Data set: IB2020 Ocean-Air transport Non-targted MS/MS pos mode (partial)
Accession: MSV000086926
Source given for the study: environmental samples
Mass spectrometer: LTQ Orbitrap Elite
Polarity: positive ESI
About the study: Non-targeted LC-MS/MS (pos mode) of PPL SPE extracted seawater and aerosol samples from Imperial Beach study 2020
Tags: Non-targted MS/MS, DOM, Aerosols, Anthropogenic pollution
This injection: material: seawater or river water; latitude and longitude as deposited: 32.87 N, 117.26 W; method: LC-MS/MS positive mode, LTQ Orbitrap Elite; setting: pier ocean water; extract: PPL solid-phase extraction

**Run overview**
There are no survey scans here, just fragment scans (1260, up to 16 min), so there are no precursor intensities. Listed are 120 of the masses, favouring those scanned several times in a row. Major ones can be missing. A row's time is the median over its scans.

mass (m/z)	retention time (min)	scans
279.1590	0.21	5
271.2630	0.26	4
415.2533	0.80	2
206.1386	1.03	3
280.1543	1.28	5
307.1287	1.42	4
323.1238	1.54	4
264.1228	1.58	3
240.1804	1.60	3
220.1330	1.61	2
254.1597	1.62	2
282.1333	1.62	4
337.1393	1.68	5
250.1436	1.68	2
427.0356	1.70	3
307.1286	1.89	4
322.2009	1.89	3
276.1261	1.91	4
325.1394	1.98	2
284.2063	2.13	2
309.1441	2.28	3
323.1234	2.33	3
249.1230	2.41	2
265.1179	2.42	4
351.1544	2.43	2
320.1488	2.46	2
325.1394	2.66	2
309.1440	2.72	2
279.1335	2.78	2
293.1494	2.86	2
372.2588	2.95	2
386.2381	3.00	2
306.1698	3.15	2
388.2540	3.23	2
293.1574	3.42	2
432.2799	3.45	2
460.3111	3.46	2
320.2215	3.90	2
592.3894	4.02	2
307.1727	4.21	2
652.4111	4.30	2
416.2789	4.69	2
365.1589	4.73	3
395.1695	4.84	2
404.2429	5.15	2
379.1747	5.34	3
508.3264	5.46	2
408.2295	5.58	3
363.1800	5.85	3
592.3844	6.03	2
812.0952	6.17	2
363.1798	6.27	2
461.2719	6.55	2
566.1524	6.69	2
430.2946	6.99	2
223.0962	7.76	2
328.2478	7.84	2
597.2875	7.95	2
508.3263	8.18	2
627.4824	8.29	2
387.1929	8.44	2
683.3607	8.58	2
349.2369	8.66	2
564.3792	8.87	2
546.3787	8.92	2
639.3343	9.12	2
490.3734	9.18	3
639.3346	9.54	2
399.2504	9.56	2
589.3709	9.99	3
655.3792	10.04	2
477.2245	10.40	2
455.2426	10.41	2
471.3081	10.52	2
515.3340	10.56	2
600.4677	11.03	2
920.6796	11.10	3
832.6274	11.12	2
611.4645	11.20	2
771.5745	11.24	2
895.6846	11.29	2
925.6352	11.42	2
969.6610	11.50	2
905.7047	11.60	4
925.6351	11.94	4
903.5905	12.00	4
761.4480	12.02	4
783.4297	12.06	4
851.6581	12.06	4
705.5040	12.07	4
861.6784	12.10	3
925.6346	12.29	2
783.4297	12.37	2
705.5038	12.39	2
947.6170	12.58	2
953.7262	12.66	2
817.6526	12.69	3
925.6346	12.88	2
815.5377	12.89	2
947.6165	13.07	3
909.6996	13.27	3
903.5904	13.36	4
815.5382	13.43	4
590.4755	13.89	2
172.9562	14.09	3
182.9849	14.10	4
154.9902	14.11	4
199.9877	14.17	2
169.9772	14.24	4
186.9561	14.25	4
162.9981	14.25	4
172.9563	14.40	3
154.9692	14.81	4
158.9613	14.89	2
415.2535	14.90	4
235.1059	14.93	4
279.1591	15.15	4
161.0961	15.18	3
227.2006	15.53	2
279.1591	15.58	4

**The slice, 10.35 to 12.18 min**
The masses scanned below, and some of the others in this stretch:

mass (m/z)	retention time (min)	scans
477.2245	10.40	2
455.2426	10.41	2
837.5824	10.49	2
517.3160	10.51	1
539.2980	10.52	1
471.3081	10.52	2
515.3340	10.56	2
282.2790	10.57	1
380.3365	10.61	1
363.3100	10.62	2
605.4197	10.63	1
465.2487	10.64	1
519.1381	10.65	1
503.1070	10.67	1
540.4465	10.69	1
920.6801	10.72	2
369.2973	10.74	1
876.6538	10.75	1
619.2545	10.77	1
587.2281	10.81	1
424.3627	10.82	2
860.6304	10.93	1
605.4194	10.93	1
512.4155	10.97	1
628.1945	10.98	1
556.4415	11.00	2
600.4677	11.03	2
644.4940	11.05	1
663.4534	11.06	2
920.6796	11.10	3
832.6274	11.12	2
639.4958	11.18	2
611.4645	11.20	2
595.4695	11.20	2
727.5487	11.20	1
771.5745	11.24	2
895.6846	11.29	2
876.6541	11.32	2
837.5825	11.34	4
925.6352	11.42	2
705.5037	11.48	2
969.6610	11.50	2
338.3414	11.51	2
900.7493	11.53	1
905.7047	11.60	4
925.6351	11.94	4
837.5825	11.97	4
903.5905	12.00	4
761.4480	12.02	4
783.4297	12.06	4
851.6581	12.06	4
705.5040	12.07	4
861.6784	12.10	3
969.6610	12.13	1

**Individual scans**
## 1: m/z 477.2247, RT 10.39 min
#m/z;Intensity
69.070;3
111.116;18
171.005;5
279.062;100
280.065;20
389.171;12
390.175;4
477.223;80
Tentatively CC(C)C(=O)OCC(C)(C)C(OC(=O)c1ccccc1C(=O)OCc1ccccc1)C(C)C or a related isomer (C27H34O6, [M+Na]+).
Peaks: 111.116 C8H15+ | 279.062 C15H12NaO4+ loss of C12H22O2 | 477.223 precursor

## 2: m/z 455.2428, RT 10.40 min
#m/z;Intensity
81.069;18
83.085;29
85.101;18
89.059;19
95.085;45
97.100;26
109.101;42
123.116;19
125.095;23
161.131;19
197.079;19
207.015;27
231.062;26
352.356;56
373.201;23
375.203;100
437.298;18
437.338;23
Comes out with scan 1, and together they fit one molecule, C27H34O6, as [M+Na]+ there and [M+H]+ here. That would make the ion C27H35O6+.
Peaks: 81.069 C6H9+ | 83.085 C6H11+ | 85.101 C6H13+ | 95.085 C7H11+ | 97.100 C7H13+ | 109.101 C8H13+ | 123.116 C9H15+ | 125.095 C8H13O+ | 161.131 C12H17+ | 197.079 C10H13O4+

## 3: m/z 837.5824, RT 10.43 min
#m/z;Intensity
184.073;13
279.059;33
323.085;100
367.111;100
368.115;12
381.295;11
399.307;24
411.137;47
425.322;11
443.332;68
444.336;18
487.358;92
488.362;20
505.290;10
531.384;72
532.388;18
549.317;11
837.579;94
Ion formula probably C42H87NaO12P+.
Peaks: 279.059 C8H17NaO7P+ | 323.085 C10H21NaO8P+ | 367.111 C12H25NaO9P+ | 381.295 C21H42NaO4+ | 399.307 C21H44NaO5+ | 425.322 C23H46NaO5+ | 443.332 C23H48NaO6+ | 487.358 C25H52NaO7+ | 531.384 C27H56NaO8+ | 837.579 precursor
Chance of each structure for C42H87O12P [M+Na]+: CCCCCCCCCCCCCOCCOCCOCCOCCOP(=O)(O)OCCOCCOCCOCCOCCCCCCCCCCCCC (in silico) 10% | CCCCCCCCCCCCCOCCOCCOCCOCCOCCOP(=O)(O)OCCOCCOCCOCCCCCCCCCCCCC (in silico) 3% | none of these 87%

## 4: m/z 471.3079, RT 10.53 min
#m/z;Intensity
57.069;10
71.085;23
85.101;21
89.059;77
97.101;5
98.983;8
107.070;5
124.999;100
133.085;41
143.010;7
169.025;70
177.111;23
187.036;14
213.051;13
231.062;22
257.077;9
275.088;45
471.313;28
[M+H]+ of C22H47O8P; probably CCCCCCCCCCCCCCOCCOCCOCCOCCOP(=O)(O)O or a near isomer.
Peaks: 57.069 C4H9+ | 71.085 C5H11+ | 85.101 C6H13+ | 89.059 C4H9O2+ | 97.101 C7H13+ | 98.983 H4O4P+ | 107.070 C4H11O3+ | 124.999 C2H6O4P+ | 133.085 C6H13O3+ | 143.010 C2H8O5P+ | 169.025 C4H10O5P+ | 177.111 C8H17O4+ | 187.036 C4H12O6P+ | 213.051 C6H14O6P+ | 231.062 C6H16O7P+ | 257.077 C8H18O7P+ | 275.088 C8H20O8P+ loss of C14H28

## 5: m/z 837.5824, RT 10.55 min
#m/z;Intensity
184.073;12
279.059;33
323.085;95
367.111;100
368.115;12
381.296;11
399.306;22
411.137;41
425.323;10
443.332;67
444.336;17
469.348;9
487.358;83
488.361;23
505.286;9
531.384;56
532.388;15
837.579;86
Ion formula probably C42H87NaO12P+.
Peaks: 279.059 C8H17NaO7P+ | 323.085 C10H21NaO8P+ | 367.111 C12H25NaO9P+ | 381.296 C21H42NaO4+ | 399.306 C21H44NaO5+ | 425.323 C25H45O5+ | 443.332 C23H48NaO6+ | 469.348 C25H50NaO6+ | 487.358 C25H52NaO7+ | 505.286 C23H47NaO8P+ | 531.384 C27H56NaO8+ | 837.579 precursor
Chance of each structure for C42H87O12P [M+Na]+: CCCCCCCCCCCCCOCCOCCOCCOCCOP(=O)(O)OCCOCCOCCOCCOCCCCCCCCCCCCC (in silico) 10% | CCCCCCCCCCCCCOCCOCCOCCOCCOCCOP(=O)(O)OCCOCCOCCOCCCCCCCCCCCCC (in silico) 3% | none of these 87%

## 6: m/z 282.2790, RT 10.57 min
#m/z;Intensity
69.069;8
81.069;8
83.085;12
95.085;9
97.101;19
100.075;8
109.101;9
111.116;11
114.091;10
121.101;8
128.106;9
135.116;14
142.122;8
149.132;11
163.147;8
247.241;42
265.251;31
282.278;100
Ion formula C18H36NO+; adduct and structure open.
Peaks: 69.069 C5H9+ | 81.069 C6H9+ | 83.085 C6H11+ loss of C12H25NO | 95.085 C7H11+ loss of C11H25NO | 97.101 C7H13+ loss of C11H23NO | 100.075 C5H10NO+ loss of C13H26 | 109.101 C8H13+ loss of C10H23NO | 111.116 C8H15+ loss of C10H21NO | 114.091 C6H12NO+ loss of C12H24 | 121.101 C9H13+ | 128.106 C7H14NO+ loss of C11H22 | 135.116 C10H15+ | 142.122 C8H16NO+ loss of C10H20 | 149.132 C11H17+ | 247.241 C18H31+ loss of H2O + NH3 | 265.251 C18H33O+ loss of NH3 | 282.278 precursor

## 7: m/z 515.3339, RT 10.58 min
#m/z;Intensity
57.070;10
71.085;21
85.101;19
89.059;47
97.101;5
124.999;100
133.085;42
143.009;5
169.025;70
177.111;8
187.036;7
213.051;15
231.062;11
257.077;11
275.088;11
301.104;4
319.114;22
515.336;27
Ion C24H52O9P+, likely [M+H]+ of C24H51O9P; structure open.
Peaks: 57.070 C4H9+ | 71.085 C5H11+ | 85.101 C6H13+ | 89.059 C4H9O2+ | 97.101 C7H13+ | 124.999 C2H6O4P+ | 133.085 C6H13O3+ | 143.009 C2H8O5P+ | 169.025 C4H10O5P+ | 177.111 C8H17O4+ | 187.036 C4H12O6P+ | 213.051 C6H14O6P+ | 231.062 C6H16O7P+ | 257.077 C8H18O7P+ | 275.088 C8H20O8P+ | 301.104 C10H22O8P+ | 319.114 C10H24O9P+ loss of C14H28 | 515.336 precursor
Chance of each structure for C24H51O9P [M+H]+: CCCCCCCCCCCCCCOCCOCCOCCOCCOCCOP(=O)(O)O (in silico) 22% | none of these 78%

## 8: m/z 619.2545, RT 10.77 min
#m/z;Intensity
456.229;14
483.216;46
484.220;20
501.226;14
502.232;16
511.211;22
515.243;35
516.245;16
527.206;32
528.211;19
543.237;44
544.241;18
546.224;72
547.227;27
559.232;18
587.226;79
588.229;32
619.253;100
Ion C36H35N4O6+, likely [M+H]+ of C36H34N4O6; structure open.
Peaks: 456.229 C33H30NO+ loss of C3H5N3O5 | 483.216 C32H27N4O+ loss of C4H8O5 | 501.226 C32H29N4O2+ loss of C4H6O4 | 515.243 C33H31N4O2+ loss of C3H4O4 | 527.206 C33H27N4O3+ loss of C3H8O3 | 528.211 C30H30N3O6+ loss of C6H5N | 543.237 C34H31N4O3+ loss of C2H4O3 | 546.224 C35H32NO5+ loss of CH3N3O | 559.232 C34H31N4O4+ loss of C2H4O2 | 587.226 C35H31N4O5+ loss of CH4O | 619.253 precursor

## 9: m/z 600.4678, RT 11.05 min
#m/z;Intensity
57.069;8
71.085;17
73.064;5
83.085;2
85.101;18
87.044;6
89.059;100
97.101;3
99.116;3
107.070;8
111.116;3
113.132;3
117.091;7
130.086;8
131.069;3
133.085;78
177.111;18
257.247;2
Ion formula C30H66NO10+; adduct and structure open. Likely class: Organooxygen compounds.
Peaks: 57.069 C4H9+ | 71.085 C5H11+ | 73.064 C4H9O+ | 85.101 C6H13+ | 87.044 C4H7O2+ | 89.059 C4H9O2+ | 107.070 C4H11O3+ | 117.091 C6H13O2+ | 133.085 C6H13O3+ | 177.111 C8H17O4+

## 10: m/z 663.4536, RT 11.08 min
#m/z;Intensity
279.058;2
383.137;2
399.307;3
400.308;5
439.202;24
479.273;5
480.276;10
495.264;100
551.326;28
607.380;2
[M+H]+ of C42H63O4P, probably Tris(2,4-di-tert-butylphenyl)phosphate, CC(C)(C)c1ccc(OP(=O)(Oc2ccc(C(C)(C)C)cc2C(C)(C)C)Oc2ccc(C(C)(C)C)cc2C(C)(C)C)c(C(C)(C)C)c1.
Peaks: 439.202 C26H32O4P+ | 495.264 C30H40O4P+ loss of C12H24 | 551.326 C34H48O4P+ loss of C8H16
Chance of each structure for C42H63O4P [M+H]+: Tris(2,4-di-tert-butylphenyl)phosphate, CC(C)(C)c1ccc(OP(=O)(Oc2ccc(C(C)(C)C)cc2C(C)(C)C)Oc2ccc(C(C)(C)C)cc2C(C)(C)C)c(C(C)(C)C)c1 78% | tris(3,5-ditert-butylphenyl) phosphate, CC(C)(C)c1cc(OP(=O)(Oc2cc(C(C)(C)C)cc(C(C)(C)C)c2)Oc2cc(C(C)(C)C)cc(C(C)(C)C)c2)cc(C(C)(C)C)c1 4% | none of these 18%

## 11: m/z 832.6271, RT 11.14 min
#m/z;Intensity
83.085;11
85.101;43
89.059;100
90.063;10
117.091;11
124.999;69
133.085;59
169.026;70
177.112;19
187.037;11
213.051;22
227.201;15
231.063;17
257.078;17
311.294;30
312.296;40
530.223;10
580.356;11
Ion formula probably C42H88NO14+. The selected precursor is its M+2 isotope peak.

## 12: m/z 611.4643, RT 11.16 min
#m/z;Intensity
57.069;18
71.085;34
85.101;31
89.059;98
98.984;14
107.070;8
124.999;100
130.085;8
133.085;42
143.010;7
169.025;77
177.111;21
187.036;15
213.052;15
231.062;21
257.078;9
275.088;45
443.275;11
Ion C32H68O8P+, likely [M+H]+ of C32H67O8P; structure open. A better scan would help confirm this.
Peaks: 57.069 C4H9+ | 71.085 C5H11+ | 85.101 C6H13+ | 98.984 H4O4P+ | 107.070 C4H11O3+ | 124.999 C2H6O4P+ | 143.010 C2H8O5P+ | 169.025 C4H10O5P+ | 187.036 C4H12O6P+ | 213.052 C6H14O6P+ | 231.062 C6H16O7P+ | 257.078 C8H18O7P+ | 275.088 C8H20O8P+ | 443.275 C20H44O8P+ loss of C12H24
Chance of each structure for C32H67O8P [M+H]+: bis[2-(2-dodecoxyethoxy)ethyl] hydrogen phosphate, CCCCCCCCCCCCOCCOCCOP(=O)(O)OCCOCCOCCCCCCCCCCCC 20% | none of these 80%

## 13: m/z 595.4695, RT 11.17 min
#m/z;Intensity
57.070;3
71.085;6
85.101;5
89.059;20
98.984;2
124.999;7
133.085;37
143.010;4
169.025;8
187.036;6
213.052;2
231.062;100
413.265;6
Ranked ion formulas (unconfirmed): C32H68O7P+, score 0.59. Top candidate: [M+H]+ of C32H67O7P. Assuming C32H68O7P+: fragment formulas: 413.265 C19H42O7P+, 231.062 C6H16O7P+, 187.036 C4H12O6P+, 169.025 C4H10O5P+, 124.999 C2H6O4P+, 85.101 C6H13+, 71.085 C5H11+.

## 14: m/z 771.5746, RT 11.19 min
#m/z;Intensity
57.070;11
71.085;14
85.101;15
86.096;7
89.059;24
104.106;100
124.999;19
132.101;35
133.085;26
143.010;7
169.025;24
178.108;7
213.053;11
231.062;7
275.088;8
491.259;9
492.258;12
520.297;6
Small ions: 133.085 C6H13O3+, 132.101 C6H14NO2+, 104.106 C5H14NO+, 89.059 C4H9O2+, 86.096 C5H12N+, 85.101 C6H13+, 71.085 C5H11+, 57.070 C4H9+.

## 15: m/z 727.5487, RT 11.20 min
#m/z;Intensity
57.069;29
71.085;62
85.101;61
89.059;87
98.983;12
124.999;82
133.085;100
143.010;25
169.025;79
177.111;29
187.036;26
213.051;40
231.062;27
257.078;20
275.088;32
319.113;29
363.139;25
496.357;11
Ranked ion formulas (unconfirmed): C38H80O10P+, score 0.12. Small ions: 133.085 C6H13O3+, 89.059 C4H9O2+, 85.101 C6H13+, 71.085 C5H11+, 57.069 C4H9+.

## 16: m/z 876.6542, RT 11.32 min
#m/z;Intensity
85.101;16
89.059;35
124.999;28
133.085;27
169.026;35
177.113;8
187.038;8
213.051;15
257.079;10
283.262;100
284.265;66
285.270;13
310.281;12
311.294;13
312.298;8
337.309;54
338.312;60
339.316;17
Small ions: 133.085 C6H13O3+, 89.059 C4H9O2+, 85.101 C6H13+.

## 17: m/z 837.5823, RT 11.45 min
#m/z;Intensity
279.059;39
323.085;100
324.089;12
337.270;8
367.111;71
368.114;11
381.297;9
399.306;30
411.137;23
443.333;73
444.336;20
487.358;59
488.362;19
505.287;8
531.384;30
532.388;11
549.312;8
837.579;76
Ion formula probably C42H87NaO12P+.
Peaks: 279.059 C8H17NaO7P+ | 323.085 C10H21NaO8P+ | 337.270 C19H38NaO3+ | 367.111 C12H25NaO9P+ | 381.297 C21H42NaO4+ | 399.306 C21H44NaO5+ | 411.137 C14H29NaO10P+ | 443.333 C23H48NaO6+ | 487.358 C25H52NaO7+ | 505.287 C23H47NaO8P+ | 531.384 C27H56NaO8+ | 549.312 C25H51NaO9P+ | 837.579 precursor
Chance of each structure for C42H87O12P [M+Na]+: CCCCCCCCCCCCCOCCOCCOCCOCCOP(=O)(O)OCCOCCOCCOCCOCCCCCCCCCCCCC (in silico) 10% | CCCCCCCCCCCCCOCCOCCOCCOCCOCCOP(=O)(O)OCCOCCOCCOCCCCCCCCCCCCC (in silico) 3% | none of these 87%

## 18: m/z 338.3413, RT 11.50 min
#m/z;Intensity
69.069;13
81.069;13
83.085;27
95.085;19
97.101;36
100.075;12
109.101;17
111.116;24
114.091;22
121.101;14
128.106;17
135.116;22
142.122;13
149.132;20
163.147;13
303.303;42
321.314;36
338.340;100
C22H43NO, seen as [M+H]+: FA 22:1 amide.
Peaks: 69.069 C5H9+ | 81.069 C6H9+ | 83.085 C6H11+ | 95.085 C7H11+ | 97.101 C7H13+ | 100.075 C5H10NO+ | 109.101 C8H13+ | 111.116 C8H15+ | 114.091 C6H12NO+ | 121.101 C9H13+ | 128.106 C7H14NO+ | 135.116 C10H15+ | 142.122 C8H16NO+ loss of C14H28 | 149.132 C11H17+ | 163.147 C12H19+ | 303.303 C22H39+ loss of H2O + NH3 | 321.314 C22H41O+ loss of NH3 | 338.340 precursor

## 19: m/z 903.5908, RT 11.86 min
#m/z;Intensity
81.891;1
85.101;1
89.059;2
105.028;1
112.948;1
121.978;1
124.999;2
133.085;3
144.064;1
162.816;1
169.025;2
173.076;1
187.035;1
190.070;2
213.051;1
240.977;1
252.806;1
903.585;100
Ion formula probably C56H77N4O6+. The selected precursor is its M+2 isotope peak.

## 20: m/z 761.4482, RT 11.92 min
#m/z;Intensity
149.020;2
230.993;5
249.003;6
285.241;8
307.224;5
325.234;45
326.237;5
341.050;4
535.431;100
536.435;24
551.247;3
Tentatively the lipid SQDG 28:0 (C37H70O12S, [M+Na]+).
Peaks: 230.993 C6H8NaO6S+ | 249.003 C6H10NaO7S+ | 285.241 C17H33O3+ | 307.224 C17H32NaO3+ | 325.234 C17H34NaO4+

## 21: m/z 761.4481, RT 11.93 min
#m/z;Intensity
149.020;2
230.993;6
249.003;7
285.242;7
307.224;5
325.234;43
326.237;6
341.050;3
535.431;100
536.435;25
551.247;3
Tentatively the lipid SQDG 28:0 (C37H70O12S, [M+Na]+).
Peaks: 230.993 C6H8NaO6S+ | 249.003 C6H10NaO7S+ | 285.242 C17H33O3+ | 307.224 C17H32NaO3+ | 325.234 C17H34NaO4+

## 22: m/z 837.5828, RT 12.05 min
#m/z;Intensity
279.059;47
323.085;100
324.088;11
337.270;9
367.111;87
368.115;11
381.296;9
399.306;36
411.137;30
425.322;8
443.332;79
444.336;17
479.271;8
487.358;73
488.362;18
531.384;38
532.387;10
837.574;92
Ion formula probably C42H87NaO12P+.
Peaks: 279.059 C8H17NaO7P+ | 323.085 C10H21NaO8P+ | 337.270 C19H38NaO3+ | 367.111 C12H25NaO9P+ | 381.296 C21H42NaO4+ | 399.306 C21H44NaO5+ | 411.137 C14H29NaO10P+ | 425.322 C23H46NaO5+ | 443.332 C23H48NaO6+ | 479.271 C21H45NaO8P+ | 487.358 C25H52NaO7+ | 531.384 C27H56NaO8+ | 837.574 precursor
Chance of each structure for C42H87O12P [M+Na]+: CCCCCCCCCCCCCOCCOCCOCCOCCOP(=O)(O)OCCOCCOCCOCCOCCCCCCCCCCCCC (in silico) 10% | CCCCCCCCCCCCCOCCOCCOCCOCCOCCOP(=O)(O)OCCOCCOCCOCCCCCCCCCCCCC (in silico) 3% | none of these 87%

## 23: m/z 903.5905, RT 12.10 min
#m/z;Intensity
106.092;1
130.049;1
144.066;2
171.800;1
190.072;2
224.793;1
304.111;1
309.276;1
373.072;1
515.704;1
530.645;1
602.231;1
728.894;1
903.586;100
Ion formula probably C56H77N4O6+. The selected precursor is its M+2 isotope peak.

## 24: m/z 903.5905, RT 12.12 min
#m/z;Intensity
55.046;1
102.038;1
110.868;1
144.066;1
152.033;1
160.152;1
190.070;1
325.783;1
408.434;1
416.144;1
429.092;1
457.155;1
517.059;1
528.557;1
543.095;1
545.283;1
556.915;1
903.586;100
Ion formula probably C56H77N4O6+. The selected precursor is its M+2 isotope peak.

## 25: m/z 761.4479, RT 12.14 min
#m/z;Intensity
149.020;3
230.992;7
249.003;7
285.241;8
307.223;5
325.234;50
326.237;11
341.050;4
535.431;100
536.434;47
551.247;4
Tentatively the lipid SQDG 28:0 (C37H70O12S, [M+Na]+).
Peaks: 230.992 C6H8NaO6S+ | 249.003 C6H10NaO7S+ | 285.241 C17H33O3+ | 307.223 C17H32NaO3+ | 325.234 C17H34NaO4+ | 535.431 C31H60NaO5+

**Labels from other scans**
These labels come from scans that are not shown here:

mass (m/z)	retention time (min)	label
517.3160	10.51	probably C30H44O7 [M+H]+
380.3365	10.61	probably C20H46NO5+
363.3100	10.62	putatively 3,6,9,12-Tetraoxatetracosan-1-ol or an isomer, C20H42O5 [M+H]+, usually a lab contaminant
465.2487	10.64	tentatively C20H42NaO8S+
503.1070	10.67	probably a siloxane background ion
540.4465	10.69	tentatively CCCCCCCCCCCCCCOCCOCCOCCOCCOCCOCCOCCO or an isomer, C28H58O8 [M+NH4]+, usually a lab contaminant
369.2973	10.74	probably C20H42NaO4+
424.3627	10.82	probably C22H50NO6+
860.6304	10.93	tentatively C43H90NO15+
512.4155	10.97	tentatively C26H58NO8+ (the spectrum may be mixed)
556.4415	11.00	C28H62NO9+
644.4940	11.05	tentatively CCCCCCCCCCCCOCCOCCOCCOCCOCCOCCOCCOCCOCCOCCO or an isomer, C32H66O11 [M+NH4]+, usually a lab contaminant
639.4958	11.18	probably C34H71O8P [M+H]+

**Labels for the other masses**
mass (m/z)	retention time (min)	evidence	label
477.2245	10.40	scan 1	tentatively CC(C)C(=O)OCC(C)(C)C(OC(=O)c1ccccc1C(=O)OCc1ccccc1)C(C)C or an isomer, C27H34O6 [M+Na]+, usually a lab contaminant
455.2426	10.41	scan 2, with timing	probably [M+H]+ of the molecule that gives 477.2245 (C27H34O6), usually a lab contaminant
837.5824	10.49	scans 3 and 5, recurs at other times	tentatively C42H87NaO12P+ (perhaps background, or a peak's tail)
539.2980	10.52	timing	probably [M+Na]+ of the molecule that gives 517.3160 (C30H44O7)
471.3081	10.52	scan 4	likely CCCCCCCCCCCCCCOCCOCCOCCOCCOP(=O)(O)O or an isomer, C22H47O8P [M+H]+, usually a lab contaminant
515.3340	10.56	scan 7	probably C24H51O9P [M+H]+
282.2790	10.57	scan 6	C18H36NO+
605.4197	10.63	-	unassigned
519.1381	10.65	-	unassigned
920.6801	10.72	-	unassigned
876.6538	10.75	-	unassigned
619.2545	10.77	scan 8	probably C36H34N4O6 [M+H]+
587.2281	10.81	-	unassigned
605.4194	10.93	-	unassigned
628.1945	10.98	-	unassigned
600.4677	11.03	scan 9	C30H66NO10+
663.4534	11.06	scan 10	likely Tris(2,4-di-tert-butylphenyl)phosphate, C42H63O4P [M+H]+, usually a lab contaminant
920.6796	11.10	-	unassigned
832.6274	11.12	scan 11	perhaps an isotope peak of C42H88NO14+
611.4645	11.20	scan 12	probably C32H67O8P [M+H]+
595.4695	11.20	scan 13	unassigned
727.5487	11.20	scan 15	unassigned
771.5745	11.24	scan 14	unassigned
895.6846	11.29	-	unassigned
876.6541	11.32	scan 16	unassigned
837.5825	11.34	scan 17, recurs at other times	tentatively C42H87NaO12P+ (perhaps background, or a peak's tail)
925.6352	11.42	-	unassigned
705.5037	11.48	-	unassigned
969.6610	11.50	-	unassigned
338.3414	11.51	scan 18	putatively FA 22:1 amide, C22H43NO [M+H]+, usually a lab contaminant
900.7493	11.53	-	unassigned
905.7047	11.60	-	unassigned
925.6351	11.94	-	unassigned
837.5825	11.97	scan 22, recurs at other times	tentatively C42H87NaO12P+ (perhaps background, or a peak's tail)
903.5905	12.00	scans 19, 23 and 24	perhaps an isotope peak of C56H77N4O6+, in a PEG-type series, so probably a contaminant
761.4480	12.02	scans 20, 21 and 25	tentatively SQDG 28:0, C37H70O12S [M+Na]+
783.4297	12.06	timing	probably [M+2Na-H]+ of the molecule that gives 761.4480 (tentatively SQDG 28:0)
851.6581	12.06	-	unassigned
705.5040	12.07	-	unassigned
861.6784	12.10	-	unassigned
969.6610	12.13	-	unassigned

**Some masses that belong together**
- At 10.40 min, 2 masses probably come from one molecule, tentatively CC(C)C(=O)OCC(C)(C)C(OC(=O)c1ccccc1C(=O)OCc1ccccc1)C(C)C or an isomer (C27H34O6), usually a lab contaminant: 477.2245 [M+Na]+ and 455.2426 [M+H]+.
- At 10.51 min, 2 masses probably come from one molecule, C30H44O7: 517.3160 [M+H]+ and 539.2980 [M+Na]+.
- At 12.02 min, 2 masses probably come from one molecule, tentatively SQDG 28:0 (C37H70O12S): 761.4480 [M+Na]+ and 783.4297 [M+2Na-H]+.